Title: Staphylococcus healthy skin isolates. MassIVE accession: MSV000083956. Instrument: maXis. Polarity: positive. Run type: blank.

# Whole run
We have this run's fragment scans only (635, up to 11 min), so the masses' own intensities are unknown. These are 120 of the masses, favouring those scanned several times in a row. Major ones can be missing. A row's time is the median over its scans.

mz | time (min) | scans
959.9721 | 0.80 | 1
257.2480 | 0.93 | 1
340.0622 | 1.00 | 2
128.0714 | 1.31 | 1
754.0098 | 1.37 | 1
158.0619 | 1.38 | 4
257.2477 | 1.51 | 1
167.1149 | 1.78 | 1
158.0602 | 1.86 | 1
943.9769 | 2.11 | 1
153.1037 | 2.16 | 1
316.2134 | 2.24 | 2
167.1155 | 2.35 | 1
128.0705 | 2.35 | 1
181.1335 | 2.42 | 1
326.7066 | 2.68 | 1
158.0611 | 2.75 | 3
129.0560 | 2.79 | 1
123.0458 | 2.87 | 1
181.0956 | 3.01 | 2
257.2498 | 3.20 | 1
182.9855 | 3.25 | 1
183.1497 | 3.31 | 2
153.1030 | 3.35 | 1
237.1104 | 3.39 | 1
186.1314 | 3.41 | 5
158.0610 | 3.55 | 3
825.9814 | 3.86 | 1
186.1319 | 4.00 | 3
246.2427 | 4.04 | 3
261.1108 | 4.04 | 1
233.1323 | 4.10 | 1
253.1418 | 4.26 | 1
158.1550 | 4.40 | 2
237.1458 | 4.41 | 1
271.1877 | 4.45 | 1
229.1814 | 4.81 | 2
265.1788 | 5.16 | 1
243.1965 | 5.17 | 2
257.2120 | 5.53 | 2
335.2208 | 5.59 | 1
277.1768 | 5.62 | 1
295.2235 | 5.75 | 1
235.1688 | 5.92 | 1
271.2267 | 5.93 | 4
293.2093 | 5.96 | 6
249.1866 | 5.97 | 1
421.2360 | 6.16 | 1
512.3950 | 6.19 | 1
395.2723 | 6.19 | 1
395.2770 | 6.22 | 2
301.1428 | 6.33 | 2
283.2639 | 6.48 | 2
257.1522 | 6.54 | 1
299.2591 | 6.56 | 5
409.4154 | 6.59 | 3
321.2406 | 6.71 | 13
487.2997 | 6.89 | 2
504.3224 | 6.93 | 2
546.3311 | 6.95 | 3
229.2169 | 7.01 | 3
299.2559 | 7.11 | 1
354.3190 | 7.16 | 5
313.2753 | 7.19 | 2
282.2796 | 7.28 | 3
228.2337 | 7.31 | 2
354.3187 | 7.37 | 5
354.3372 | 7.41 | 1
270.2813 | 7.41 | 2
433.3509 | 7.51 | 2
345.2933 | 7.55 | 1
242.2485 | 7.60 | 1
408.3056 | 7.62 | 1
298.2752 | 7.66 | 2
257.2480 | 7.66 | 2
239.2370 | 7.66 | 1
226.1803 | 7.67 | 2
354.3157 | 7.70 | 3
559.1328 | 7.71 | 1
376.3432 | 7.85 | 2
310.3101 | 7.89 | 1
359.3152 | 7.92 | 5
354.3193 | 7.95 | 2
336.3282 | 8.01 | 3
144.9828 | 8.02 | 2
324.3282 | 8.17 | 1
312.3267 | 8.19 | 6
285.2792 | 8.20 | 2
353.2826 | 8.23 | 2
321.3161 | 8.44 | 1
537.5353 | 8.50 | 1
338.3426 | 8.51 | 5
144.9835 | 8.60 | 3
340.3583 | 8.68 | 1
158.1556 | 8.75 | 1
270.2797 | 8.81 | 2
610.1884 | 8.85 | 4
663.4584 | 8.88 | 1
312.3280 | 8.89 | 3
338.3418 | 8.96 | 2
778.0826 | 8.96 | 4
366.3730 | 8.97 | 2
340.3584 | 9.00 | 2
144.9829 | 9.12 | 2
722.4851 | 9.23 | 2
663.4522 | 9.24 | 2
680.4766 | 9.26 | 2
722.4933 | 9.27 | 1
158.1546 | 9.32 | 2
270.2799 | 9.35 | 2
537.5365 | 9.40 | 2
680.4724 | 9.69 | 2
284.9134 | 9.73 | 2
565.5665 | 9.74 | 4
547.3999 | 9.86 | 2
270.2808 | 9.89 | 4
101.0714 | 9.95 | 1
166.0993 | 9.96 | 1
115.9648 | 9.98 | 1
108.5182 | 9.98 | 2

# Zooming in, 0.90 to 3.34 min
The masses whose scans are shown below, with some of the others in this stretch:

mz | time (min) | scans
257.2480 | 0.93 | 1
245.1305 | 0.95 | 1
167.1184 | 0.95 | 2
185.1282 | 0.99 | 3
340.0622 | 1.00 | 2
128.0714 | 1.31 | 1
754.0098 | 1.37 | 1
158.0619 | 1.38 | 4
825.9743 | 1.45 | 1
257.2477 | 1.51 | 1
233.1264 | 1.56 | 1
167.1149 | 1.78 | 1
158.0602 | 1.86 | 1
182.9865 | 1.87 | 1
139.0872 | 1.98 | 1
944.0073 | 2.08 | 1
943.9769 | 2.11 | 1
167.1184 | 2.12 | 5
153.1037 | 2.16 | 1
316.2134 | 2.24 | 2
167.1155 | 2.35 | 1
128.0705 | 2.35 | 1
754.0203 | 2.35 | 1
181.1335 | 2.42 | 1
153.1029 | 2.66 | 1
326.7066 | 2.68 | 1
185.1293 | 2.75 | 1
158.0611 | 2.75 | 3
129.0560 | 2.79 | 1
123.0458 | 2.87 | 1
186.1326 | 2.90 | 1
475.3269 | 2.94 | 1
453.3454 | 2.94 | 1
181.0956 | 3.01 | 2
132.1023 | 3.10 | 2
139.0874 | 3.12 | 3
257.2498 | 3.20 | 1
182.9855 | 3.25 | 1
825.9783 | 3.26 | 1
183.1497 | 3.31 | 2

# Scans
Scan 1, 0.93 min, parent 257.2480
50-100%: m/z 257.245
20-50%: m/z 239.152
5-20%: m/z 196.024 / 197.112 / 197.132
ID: Tentative composition C16H33O2+.

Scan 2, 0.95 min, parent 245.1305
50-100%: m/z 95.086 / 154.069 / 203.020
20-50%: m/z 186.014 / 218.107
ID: Neutral losses: C3H9NO2 to 154.069. Fragments with one fitting formula: 95.086 C7H11+.

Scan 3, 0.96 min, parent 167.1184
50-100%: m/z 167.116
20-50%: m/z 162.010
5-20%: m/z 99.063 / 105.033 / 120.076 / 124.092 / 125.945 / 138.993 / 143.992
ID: Tentative composition C9H15N2O+. This scan alone may not settle the call.

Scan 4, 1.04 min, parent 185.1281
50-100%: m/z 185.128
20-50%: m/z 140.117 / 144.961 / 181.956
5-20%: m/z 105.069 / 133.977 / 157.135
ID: Tentative composition C9H17N2O2+. This scan alone may not settle the call.

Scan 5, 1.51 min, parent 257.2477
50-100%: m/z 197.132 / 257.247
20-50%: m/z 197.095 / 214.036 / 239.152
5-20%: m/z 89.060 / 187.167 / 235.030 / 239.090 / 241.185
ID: Tentative composition C16H33O2+. This scan alone may not settle the call. Some main peaks are unassigned, so the spectrum may be mixed.

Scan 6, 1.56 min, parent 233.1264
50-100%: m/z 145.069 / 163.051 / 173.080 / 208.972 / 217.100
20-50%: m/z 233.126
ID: Tentative composition C11H18N2NaO2+. This ion alone may not settle the call.

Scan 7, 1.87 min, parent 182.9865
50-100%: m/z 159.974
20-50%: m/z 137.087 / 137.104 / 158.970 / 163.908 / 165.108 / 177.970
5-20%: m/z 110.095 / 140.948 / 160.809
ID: Reads as inorganic or metal-containing ion. This scan alone may not settle the call. (p = 0.60)

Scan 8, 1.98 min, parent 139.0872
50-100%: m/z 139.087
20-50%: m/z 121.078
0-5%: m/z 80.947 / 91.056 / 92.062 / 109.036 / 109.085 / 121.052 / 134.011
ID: Ion formula C7H11N2O+; adduct and structure open. This scan alone may not settle the call.

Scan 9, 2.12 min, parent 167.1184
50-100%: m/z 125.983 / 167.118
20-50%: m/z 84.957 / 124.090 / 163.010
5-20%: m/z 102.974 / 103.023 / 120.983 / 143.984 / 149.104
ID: Tentative composition C9H15N2O+. This scan alone may not settle the call. Some main peaks are unassigned, so the spectrum may be mixed.

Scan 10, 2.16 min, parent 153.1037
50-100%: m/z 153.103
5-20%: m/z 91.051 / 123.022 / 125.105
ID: Tentative composition C8H13N2O+. This scan alone may not settle the call.

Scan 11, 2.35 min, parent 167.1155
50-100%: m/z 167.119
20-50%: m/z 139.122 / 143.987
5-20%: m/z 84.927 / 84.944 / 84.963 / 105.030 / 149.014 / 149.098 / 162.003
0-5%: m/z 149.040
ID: Tentative composition C9H15N2O+. This scan alone may not settle the call.

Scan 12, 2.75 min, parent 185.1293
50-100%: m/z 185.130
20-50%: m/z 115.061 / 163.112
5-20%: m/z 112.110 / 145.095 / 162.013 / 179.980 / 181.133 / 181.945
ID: Tentative composition C9H17N2O2+. This scan alone may not settle the call.

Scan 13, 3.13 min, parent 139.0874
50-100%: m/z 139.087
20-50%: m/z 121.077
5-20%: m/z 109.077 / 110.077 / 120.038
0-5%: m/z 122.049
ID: Tentative composition C7H11N2O+. (p = 0.52).
Peak formulas, by exact mass:
139.087 = precursor
121.077 = C7H9N2+ (H2O lost)
109.077 = C6H9N2+ (CH2O lost)
Possible structures for C7H10N2O [M+H]+ (probability):
(5-cyclopropyl-1H-imidazol-2-yl)methanol, OCc1ncc(C2CC2)[nH]1 (15%)
other (85%)

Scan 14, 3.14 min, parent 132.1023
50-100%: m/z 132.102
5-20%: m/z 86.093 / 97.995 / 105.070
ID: Tentative composition C6H14NO2+.

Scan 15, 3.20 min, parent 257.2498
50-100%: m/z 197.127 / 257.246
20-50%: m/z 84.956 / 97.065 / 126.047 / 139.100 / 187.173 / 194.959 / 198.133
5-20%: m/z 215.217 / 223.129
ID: Tentative composition C16H33O2+. This scan alone may not settle the call. Some main peaks are unassigned, so the spectrum may be mixed.

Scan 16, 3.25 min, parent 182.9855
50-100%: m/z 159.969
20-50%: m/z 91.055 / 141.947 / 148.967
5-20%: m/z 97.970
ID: Reads as inorganic or metal-containing ion. This scan alone may not settle the call. (p = 0.77)

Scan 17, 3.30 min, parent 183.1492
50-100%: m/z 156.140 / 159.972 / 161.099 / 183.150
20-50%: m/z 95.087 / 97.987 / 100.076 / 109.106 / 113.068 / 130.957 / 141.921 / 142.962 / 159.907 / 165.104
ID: Ion formula C10H19N2O+; adduct and structure open. This scan alone may not settle the call. Some main peaks are unassigned, so the spectrum may be mixed.

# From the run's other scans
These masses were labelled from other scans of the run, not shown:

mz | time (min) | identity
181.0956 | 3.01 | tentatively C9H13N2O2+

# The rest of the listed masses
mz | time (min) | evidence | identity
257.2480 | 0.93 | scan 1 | tentatively C16H33O2+
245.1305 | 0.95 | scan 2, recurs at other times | unknown (perhaps background, or a peak's tail)
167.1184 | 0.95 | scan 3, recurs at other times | tentatively C9H15N2O+ (perhaps background, or a peak's tail)
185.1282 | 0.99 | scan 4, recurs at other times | tentatively C9H17N2O2+ (perhaps background, or a peak's tail)
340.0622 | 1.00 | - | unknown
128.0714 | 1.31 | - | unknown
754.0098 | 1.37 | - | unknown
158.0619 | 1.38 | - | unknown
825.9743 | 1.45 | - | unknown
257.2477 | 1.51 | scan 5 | tentatively C16H33O2+ (the spectrum may be mixed)
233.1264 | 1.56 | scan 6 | tentatively C11H18N2NaO2+
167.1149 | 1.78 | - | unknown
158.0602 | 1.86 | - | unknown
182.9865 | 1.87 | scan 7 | probably an inorganic or metal-containing ion
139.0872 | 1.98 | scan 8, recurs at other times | probably C7H11N2O+ (perhaps background, or a peak's tail)
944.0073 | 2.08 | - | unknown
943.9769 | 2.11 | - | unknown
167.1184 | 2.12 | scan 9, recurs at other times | tentatively C9H15N2O+ (the spectrum may be mixed) (perhaps background, or a peak's tail)
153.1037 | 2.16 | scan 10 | tentatively C8H13N2O+
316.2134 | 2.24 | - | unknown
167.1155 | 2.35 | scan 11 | tentatively C9H15N2O+
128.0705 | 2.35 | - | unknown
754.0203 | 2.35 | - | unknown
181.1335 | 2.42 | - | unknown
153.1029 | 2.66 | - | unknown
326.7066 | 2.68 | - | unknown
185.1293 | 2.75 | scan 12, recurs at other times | tentatively C9H17N2O2+ (perhaps background, or a peak's tail)
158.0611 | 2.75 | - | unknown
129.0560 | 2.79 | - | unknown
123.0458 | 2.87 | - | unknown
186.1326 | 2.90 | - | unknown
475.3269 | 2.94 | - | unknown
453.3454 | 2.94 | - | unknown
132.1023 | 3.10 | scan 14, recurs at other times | tentatively C6H14NO2+ (perhaps background, or a peak's tail)
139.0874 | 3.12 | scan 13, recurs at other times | tentatively C7H11N2O+ (perhaps background, or a peak's tail)
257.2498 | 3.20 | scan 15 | tentatively C16H33O2+ (the spectrum may be mixed)
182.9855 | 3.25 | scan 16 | probably an inorganic or metal-containing ion
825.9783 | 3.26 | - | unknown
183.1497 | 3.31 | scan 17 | probably C10H19N2O+ (the spectrum may be mixed)